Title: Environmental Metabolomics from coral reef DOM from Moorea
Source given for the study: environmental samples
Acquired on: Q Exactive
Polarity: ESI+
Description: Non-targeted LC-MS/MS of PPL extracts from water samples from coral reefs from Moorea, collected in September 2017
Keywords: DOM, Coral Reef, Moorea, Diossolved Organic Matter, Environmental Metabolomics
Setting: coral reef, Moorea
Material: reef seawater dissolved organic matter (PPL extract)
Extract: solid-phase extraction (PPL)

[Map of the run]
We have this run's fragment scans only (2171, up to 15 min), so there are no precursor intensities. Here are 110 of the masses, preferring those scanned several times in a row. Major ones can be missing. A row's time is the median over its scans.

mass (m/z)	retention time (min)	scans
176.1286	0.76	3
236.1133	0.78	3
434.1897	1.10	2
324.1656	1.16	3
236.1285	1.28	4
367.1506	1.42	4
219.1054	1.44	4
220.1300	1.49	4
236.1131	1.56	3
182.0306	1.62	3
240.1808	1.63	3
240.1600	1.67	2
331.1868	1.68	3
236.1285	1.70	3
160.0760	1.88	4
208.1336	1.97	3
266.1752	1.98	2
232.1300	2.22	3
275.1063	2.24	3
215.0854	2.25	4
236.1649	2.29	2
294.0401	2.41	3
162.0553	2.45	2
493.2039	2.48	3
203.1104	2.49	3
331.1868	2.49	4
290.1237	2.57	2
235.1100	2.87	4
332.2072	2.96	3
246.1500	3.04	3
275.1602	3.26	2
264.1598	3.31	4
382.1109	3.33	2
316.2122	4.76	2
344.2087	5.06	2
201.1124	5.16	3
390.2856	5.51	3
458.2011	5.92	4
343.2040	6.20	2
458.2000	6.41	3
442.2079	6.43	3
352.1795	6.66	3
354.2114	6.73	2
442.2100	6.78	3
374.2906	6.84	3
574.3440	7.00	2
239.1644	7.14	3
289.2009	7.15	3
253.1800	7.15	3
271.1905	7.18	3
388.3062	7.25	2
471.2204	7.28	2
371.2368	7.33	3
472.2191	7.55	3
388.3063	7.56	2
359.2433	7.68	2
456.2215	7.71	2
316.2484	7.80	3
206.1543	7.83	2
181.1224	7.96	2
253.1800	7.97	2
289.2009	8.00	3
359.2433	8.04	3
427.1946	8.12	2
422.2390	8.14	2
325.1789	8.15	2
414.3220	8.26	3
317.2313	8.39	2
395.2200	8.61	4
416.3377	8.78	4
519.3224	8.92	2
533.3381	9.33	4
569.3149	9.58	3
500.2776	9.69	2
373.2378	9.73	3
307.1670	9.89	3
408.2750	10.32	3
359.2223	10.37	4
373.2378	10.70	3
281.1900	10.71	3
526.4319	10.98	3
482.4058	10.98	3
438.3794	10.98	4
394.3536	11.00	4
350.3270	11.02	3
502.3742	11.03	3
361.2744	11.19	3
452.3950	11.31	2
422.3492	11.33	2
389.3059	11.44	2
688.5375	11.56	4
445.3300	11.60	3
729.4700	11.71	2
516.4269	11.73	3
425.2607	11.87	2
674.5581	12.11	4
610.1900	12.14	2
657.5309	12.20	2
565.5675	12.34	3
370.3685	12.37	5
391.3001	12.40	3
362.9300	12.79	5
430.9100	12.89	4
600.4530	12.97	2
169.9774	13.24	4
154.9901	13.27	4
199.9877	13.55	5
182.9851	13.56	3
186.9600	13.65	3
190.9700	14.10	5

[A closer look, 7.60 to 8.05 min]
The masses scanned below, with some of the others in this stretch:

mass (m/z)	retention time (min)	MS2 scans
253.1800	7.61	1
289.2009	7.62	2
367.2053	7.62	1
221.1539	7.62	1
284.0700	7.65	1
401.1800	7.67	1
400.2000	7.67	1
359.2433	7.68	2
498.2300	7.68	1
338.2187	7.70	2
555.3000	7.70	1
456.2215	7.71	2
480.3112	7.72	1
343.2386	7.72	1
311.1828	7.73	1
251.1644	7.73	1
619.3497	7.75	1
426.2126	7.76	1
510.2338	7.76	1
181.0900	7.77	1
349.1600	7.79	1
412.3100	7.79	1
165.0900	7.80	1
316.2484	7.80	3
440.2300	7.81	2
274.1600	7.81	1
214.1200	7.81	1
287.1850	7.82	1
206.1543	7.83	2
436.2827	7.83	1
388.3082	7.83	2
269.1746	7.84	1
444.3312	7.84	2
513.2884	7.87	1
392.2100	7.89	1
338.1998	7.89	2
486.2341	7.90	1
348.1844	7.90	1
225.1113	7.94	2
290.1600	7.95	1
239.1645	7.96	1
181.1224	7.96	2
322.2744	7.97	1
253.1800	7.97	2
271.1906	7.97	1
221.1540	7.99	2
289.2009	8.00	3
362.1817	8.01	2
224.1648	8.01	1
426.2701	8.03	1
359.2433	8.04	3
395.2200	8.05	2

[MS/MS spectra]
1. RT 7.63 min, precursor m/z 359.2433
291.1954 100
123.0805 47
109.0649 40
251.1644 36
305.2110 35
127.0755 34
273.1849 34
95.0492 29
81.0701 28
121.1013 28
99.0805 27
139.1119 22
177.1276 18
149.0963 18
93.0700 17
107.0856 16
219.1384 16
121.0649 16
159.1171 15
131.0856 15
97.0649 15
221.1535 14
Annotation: Ion C19H35O6+, likely [M+H]+ of C19H34O6; structure open. Confidence 0.97.
Peak formulas, by exact mass:
81.0701: C6H9+
93.0700: C7H9+
95.0492: C6H7O+
97.0649: C6H9O+
99.0805: C6H11O+
107.0856: C8H11+
109.0649: C7H9O+
121.0649: C8H9O+
121.1013: C9H13+
123.0805: C8H11O+
127.0755: C7H11O2+
131.0856: C10H11+
139.1119: C9H15O+
149.0963: C10H13O+
159.1171: C12H15+
177.1276: C12H17O+
273.1849: C18H25O2+
291.1954: C18H27O3+
305.2110: C19H29O3+ (loss of 3 H2O)

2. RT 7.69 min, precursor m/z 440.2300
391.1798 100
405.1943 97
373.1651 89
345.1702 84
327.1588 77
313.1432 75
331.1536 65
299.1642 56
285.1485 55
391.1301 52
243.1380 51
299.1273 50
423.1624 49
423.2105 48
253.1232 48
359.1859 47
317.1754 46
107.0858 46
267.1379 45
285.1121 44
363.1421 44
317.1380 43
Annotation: Ion C22H34NO8+, likely [M+NH4]+ of C22H30O8; structure open. Confidence 0.95.
Peak formulas, by exact mass:
107.0858: C8H11+
243.1380: C16H19O2+
299.1642: C19H23O3+
313.1432: C19H21O4+
317.1754: C19H25O4+
327.1588: C20H23O4+
331.1536: C19H23O5+
345.1702: C20H25O5+
359.1859: C21H27O5+
373.1651: C21H25O6+

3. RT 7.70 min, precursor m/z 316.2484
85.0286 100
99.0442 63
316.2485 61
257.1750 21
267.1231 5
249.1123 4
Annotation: [M+H]+ of CAR 10:0, C17H33NO4 (rule-based lipid annotation).
Peak formulas, by exact mass:
85.0286: C4H5O2+
99.0442: C5H7O2+
257.1750: C14H25O4+ (loss of C3H9N)
316.2485: C17H34NO4+ precursor

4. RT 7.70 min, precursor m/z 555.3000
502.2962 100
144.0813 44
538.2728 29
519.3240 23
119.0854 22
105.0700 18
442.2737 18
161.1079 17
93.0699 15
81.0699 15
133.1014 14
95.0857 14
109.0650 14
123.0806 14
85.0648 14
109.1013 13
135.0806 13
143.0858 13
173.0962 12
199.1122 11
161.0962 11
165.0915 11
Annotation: Ranked ion formulas (unconfirmed): C30H43N4O4S+, score 0.25. Losses from the precursor: NH3 to 538.2728, HCl to 519.3240. Small ions: 165.0915 C10H13O2+, 161.1079 C10H13N2+, 144.0813 C10H10N+, 143.0858 C11H11+, 135.0806 C9H11O+, 133.1014 C10H13+, 123.0806 C8H11O+, 119.0854 C9H11+, 109.1013 C8H13+, 109.0650 C7H9O+, 105.0700 C8H9+, 95.0857 C7H11+, 93.0699 C7H9+, 85.0648 C5H9O+, 81.0699 C6H9+.

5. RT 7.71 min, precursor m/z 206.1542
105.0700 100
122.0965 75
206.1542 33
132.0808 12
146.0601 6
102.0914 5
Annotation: Ion C13H20NO+, likely [M+H]+ of C13H19NO; structure open. Confidence 0.99.
Candidates for C13H19NO [M+H]+, with the chance of each:
N-(2-phenylethyl)pentanamide, CCCCC(=O)NCCc1ccccc1, p=0.19
3-methyl-n-(2-phenylethyl)butanamide, CC(C)CC(=O)NCCc1ccccc1, p=0.19
2-Methylbutyric acid 2-phenylethylamide, CCC(C)C(=O)NCCc1ccccc1, p=0.03
not listed, p=0.59
Peak formulas, by exact mass:
102.0914: C5H12NO+
105.0700: C8H9+
122.0965: C8H12N+ (loss of C5H8O)
132.0808: C9H10N+ (loss of C4H10O)
206.1542: C13H20NO+ precursor

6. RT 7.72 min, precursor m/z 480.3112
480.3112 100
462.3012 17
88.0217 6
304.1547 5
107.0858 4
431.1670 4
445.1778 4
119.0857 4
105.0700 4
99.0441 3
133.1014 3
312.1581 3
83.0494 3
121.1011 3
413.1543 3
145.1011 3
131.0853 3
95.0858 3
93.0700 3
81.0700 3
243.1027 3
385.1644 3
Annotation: Ion formula probably C30H42NO4+. Confidence 0.80.
Peak formulas, by exact mass:
81.0700: C6H9+
83.0494: C5H7O+
93.0700: C7H9+
95.0858: C7H11+
99.0441: C5H7O2+
105.0700: C8H9+
107.0858: C8H11+
119.0857: C9H11+
121.1011: C9H13+
131.0853: C10H11+
133.1014: C10H13+
145.1011: C11H13+
243.1027: C15H15O3+
304.1547: C17H22NO4+
462.3012: C30H40NO3+ (loss of H2O)
480.3112: C30H42NO4+ precursor

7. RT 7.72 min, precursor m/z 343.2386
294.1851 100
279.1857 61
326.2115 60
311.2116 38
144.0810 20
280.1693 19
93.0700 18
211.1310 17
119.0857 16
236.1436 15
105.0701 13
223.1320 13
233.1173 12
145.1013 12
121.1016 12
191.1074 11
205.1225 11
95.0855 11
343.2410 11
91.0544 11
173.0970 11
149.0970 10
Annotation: Ion C21H31N2O2+, likely [M+H]+ of C21H30N2O2; structure open. Confidence 0.95.
Peak formulas, by exact mass:
91.0544: C7H7+
93.0700: C7H9+
95.0855: C7H11+
105.0701: C8H9+
119.0857: C9H11+
121.1016: C9H13+
144.0810: C10H10N+
145.1013: C11H13+
149.0970: C10H13O+
173.0970: C12H13O+
191.1074: C12H15O2+
205.1225: C13H17O2+
279.1857: C19H23N2+
280.1693: C19H22NO+
294.1851: C20H24NO+
311.2116: C20H27N2O+ (loss of CH4O)
326.2115: C21H28NO2+ (loss of NH3)
343.2410: C21H31N2O2+ precursor

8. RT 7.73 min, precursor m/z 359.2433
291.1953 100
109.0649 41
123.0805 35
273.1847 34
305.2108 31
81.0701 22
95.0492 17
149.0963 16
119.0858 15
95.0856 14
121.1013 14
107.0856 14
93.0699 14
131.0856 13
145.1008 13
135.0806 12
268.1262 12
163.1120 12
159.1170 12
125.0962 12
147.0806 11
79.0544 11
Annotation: Ion C19H35O6+, likely [M+H]+ of C19H34O6; structure open. Confidence 0.94.
Peak formulas, by exact mass:
79.0544: C6H7+
81.0701: C6H9+
93.0699: C7H9+
95.0492: C6H7O+
95.0856: C7H11+
107.0856: C8H11+
109.0649: C7H9O+
119.0858: C9H11+
121.1013: C9H13+
123.0805: C8H11O+
125.0962: C8H13O+
131.0856: C10H11+
135.0806: C9H11O+
145.1008: C11H13+
147.0806: C10H11O+
149.0963: C10H13O+
159.1170: C12H15+
163.1120: C11H15O+
273.1847: C18H25O2+
291.1953: C18H27O3+
305.2108: C19H29O3+ (loss of 3 H2O)

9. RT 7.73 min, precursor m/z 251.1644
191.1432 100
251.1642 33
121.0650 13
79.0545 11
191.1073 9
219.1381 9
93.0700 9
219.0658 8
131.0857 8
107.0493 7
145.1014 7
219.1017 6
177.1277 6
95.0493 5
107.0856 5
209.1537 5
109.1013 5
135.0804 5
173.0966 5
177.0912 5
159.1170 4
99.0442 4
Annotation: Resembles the [M+H-2H2O]+ spectrum of Canangalia H (COC(=O)C=C(C)CCC1C(C)(O)CCC(O)C1(C)C, m/z 249.1849); the precursor differs by +O -CH2. Ion formula C15H23O3+. The scaffold is a hypothesis.
Peak formulas, by exact mass:
79.0545: C6H7+
93.0700: C7H9+
95.0493: C6H7O+
99.0442: C5H7O2+
107.0493: C7H7O+
107.0856: C8H11+
109.1013: C8H13+
121.0650: C8H9O+
135.0804: C9H11O+
145.1014: C11H13+
159.1170: C12H15+ (loss of C3H8O3)
177.0912: C11H13O2+ (loss of C4H10O)
177.1277: C12H17O+ (loss of C3H6O2)
191.1432: C13H19O+ (loss of C2H4O2)
219.1381: C14H19O2+ (loss of CH4O)
251.1642: C15H23O3+ precursor

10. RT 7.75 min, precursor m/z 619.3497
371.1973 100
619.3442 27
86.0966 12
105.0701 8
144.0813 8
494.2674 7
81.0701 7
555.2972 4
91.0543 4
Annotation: Ranked ion formulas (unconfirmed): C35H47N4O6+, score 0.12. Small ions: 144.0813 C10H10N+, 105.0701 C8H9+, 86.0966 C5H12N+, 81.0701 C6H9+.

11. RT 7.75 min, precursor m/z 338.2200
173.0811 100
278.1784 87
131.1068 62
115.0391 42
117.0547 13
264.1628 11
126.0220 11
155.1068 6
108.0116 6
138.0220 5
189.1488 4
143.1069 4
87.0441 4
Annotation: Small ions: 131.1068 C7H15O2+, 117.0547 C5H9O3+, 115.0391 C5H7O3+.

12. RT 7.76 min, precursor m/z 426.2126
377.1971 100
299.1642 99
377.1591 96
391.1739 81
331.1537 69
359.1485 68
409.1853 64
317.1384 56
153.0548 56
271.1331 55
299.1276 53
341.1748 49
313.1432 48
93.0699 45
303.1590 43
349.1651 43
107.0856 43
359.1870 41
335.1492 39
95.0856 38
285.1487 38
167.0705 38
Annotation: Ion C21H32NO8+, likely [M+NH4]+ of C21H28O8; structure open. Confidence 0.94.
Peak formulas, by exact mass:
93.0699: C7H9+
95.0856: C7H11+
107.0856: C8H11+
153.0548: C8H9O3+
167.0705: C9H11O3+
285.1487: C18H21O3+
299.1276: C18H19O4+
299.1642: C19H23O3+
303.1590: C18H23O4+
313.1432: C19H21O4+
317.1384: C18H21O5+
331.1537: C19H23O5+
335.1492: C18H23O6+ (loss of C3H9NO2)
349.1651: C19H25O6+ (loss of C2H7NO2)
359.1485: C20H23O6+
377.1591: C20H25O7+
409.1853: C21H29O8+ (loss of NH3)

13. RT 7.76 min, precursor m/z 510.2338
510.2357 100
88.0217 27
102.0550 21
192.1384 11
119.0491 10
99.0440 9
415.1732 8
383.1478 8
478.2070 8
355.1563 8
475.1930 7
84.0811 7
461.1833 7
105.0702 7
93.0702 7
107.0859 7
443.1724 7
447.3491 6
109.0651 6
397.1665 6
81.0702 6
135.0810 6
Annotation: Losses from the precursor: CH4O to 478.2070. Small ions: 135.0810 C9H11O+, 109.0651 C7H9O+, 107.0859 C8H11+, 105.0702 C8H9+, 102.0550 C4H8NO2+, 99.0440 C5H7O2+, 93.0702 C7H9+, 84.0811 C5H10N+, 81.0702 C6H9+. Possible markers: 84.0811 (lysine or pipecolate immonium).

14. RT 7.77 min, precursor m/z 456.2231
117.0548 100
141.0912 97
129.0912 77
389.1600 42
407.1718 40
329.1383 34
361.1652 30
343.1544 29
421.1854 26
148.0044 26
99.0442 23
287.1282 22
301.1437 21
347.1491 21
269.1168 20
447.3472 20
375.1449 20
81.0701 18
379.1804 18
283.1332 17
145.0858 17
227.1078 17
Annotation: Ion C22H34NO9+, likely [M+NH4]+ of C22H30O9; structure open. Confidence 0.94.
Candidates for C22H30O9 [M+NH4]+, with the chance of each:
COC1C(=O)OC2OC34C(=O)OC5CC(C(C)(C)C)C21C53CC1OC(O)C(C)C14OC, p=0.11
not listed, p=0.89
Peak formulas, by exact mass:
81.0701: C6H9+
99.0442: C5H7O2+
117.0548: C5H9O3+
129.0912: C7H13O2+
141.0912: C8H13O2+
145.0858: C7H13O3+
227.1078: C15H15O2+
329.1383: C19H21O5+
343.1544: C20H23O5+
347.1491: C19H23O6+
361.1652: C20H25O6+
375.1449: C20H23O7+
389.1600: C21H25O7+
407.1718: C21H27O8+
421.1854: C22H29O8+ (loss of H2O + NH3)

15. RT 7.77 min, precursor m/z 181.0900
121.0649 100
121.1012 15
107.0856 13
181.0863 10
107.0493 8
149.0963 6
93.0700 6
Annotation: No confident match or formula.

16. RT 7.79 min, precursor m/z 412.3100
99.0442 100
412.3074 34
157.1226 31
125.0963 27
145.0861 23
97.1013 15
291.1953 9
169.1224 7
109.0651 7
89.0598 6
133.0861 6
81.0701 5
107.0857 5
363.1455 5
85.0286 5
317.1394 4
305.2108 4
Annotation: Small ions: 169.1224 C10H17O2+, 157.1226 C9H17O2+, 145.0861 C7H13O3+, 133.0861 C6H13O3+, 125.0963 C8H13O+, 109.0651 C7H9O+, 107.0857 C8H11+, 99.0442 C5H7O2+, 97.1013 C7H13+, 89.0598 C4H9O2+, 81.0701 C6H9+.

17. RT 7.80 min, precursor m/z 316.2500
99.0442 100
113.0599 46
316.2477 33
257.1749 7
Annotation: Composition C17H34NO4+; not identified further. Confidence 1.00.
Peak formulas, by exact mass:
99.0442: C5H7O2+
113.0599: C6H9O2+
257.1749: C14H25O4+ (loss of C3H9N)
316.2477: C17H34NO4+ precursor

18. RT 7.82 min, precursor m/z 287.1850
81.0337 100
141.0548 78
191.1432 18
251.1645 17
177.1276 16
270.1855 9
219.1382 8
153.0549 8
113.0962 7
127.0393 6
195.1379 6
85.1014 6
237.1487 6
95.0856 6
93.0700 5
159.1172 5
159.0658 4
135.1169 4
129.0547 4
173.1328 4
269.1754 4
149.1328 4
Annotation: Ion formula probably C15H27O5+. Another ion of the same compound would help confirm this. Confidence 0.86.
Peak formulas, by exact mass:
81.0337: C5H5O+
85.1014: C6H13+
93.0700: C7H9+
95.0856: C7H11+
113.0962: C7H13O+
127.0393: C6H7O3+
129.0547: C6H9O3+
135.1169: C10H15+
141.0548: C7H9O3+
149.1328: C11H17+
153.0549: C8H9O3+
159.0658: C7H11O4+
159.1172: C12H15+
173.1328: C13H17+
177.1276: C12H17O+
191.1432: C13H19O+
195.1379: C12H19O2+ (loss of C3H8O3)
219.1382: C14H19O2+
237.1487: C14H21O3+
251.1645: C15H23O3+ (loss of 2 H2O)
269.1754: C15H25O4+ (loss of H2O)

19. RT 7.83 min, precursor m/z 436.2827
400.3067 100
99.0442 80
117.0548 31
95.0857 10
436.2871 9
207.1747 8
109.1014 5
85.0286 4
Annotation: Ranked ion formulas (unconfirmed): C22H43ClNO5+, score 0.08. Losses from the precursor: HCl to 400.3067. Small ions: 117.0548 C5H9O3+, 109.1014 C8H13+, 99.0442 C5H7O2+, 95.0857 C7H11+.

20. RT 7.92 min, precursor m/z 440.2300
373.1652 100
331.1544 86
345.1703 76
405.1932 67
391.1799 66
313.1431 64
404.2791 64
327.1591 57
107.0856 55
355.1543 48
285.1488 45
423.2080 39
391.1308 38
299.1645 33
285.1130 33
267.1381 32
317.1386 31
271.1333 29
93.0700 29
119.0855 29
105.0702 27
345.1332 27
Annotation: Ion C22H34NO8+, likely [M+NH4]+ of C22H30O8; structure open. Confidence 0.96.
Peak formulas, by exact mass:
93.0700: C7H9+
105.0702: C8H9+
107.0856: C8H11+
119.0855: C9H11+
299.1645: C19H23O3+
313.1431: C19H21O4+
327.1591: C20H23O4+
331.1544: C19H23O5+
345.1332: C19H21O6+
345.1703: C20H25O5+
355.1543: C21H23O5+
373.1652: C21H25O6+

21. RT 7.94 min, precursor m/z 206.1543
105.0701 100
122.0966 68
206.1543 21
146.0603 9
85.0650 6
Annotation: Ion C13H20NO+, likely [M+H]+ of C13H19NO; structure open. Confidence 1.00. Class: Fatty Acyls.
Candidates for C13H19NO [M+H]+, with the chance of each:
N-(2-phenylethyl)pentanamide, CCCCC(=O)NCCc1ccccc1, p=0.19
3-methyl-n-(2-phenylethyl)butanamide, CC(C)CC(=O)NCCc1ccccc1, p=0.19
2-Methylbutyric acid 2-phenylethylamide, CCC(C)C(=O)NCCc1ccccc1, p=0.03
not listed, p=0.59
Peak formulas, by exact mass:
85.0650: C5H9O+
105.0701: C8H9+
122.0966: C8H12N+ (loss of C5H8O)
206.1543: C13H20NO+ precursor

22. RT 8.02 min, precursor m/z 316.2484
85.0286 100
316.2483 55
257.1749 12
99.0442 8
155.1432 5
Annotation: [M+H]+ of CAR 10:0, C17H33NO4 (rule-based lipid annotation). The spectrum gives chain length, not branching or attachment site.
Peak formulas, by exact mass:
85.0286: C4H5O2+
99.0442: C5H7O2+
155.1432: C10H19O+
257.1749: C14H25O4+ (loss of C3H9N)
316.2483: C17H34NO4+ precursor

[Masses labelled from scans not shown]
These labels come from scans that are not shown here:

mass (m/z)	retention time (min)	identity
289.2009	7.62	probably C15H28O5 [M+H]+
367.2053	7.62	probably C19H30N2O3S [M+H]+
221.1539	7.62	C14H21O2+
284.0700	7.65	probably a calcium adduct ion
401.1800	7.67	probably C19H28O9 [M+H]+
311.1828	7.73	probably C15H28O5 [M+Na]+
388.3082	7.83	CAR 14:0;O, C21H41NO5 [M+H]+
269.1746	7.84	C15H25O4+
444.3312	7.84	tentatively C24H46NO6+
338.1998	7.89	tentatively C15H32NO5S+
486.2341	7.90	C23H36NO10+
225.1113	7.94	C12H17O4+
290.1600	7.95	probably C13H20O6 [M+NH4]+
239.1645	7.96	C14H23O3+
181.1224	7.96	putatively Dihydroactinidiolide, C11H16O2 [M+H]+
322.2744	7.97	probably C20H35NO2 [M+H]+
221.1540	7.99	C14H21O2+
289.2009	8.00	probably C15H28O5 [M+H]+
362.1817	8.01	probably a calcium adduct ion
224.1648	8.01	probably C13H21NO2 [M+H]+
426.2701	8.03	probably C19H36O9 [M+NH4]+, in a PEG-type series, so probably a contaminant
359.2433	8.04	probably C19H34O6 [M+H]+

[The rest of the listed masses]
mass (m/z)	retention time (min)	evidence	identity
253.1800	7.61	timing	probably [M+H-2H2O]+ of the molecule that gives 289.2009 (C15H28O5)
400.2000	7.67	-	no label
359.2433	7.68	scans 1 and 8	probably C19H34O6 [M+H]+
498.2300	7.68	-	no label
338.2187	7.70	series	likely a PEG-type polymer or detergent, in a series 44.026 Da apart in neutral mass
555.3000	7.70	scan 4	no label
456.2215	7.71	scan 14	probably C22H30O9 [M+NH4]+
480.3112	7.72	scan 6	tentatively C30H42NO4+
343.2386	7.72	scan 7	probably C21H30N2O2 [M+H]+
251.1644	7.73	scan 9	C15H23O3+
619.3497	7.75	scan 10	no label
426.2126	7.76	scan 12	probably C21H28O8 [M+NH4]+
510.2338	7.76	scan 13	no label
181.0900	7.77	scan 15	no label
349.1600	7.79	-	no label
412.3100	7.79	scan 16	no label
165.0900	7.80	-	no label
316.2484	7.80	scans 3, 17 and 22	CAR 10:0, C17H33NO4 [M+H]+
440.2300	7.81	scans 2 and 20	probably C22H30O8 [M+NH4]+
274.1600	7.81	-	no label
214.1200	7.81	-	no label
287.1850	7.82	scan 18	tentatively C15H27O5+
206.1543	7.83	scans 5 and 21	probably C13H19NO [M+H]+
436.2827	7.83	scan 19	no label
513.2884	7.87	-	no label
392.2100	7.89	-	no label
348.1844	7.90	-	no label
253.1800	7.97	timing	probably [M+H-2H2O]+ of the molecule that gives 289.2009 (C15H28O5)
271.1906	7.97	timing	probably [M+H-H2O]+ of the molecule that gives 289.2009 (C15H28O5)
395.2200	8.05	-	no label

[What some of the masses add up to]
- At 7.62 min, 2 masses probably come from one molecule, C15H28O5: 289.2009 [M+H]+ and 253.1800 [M+H-2H2O]+.
- At 8.00 min, 3 masses probably come from one molecule, C15H28O5: 289.2009 [M+H]+, 271.1906 [M+H-H2O]+ and 253.1800 [M+H-2H2O]+.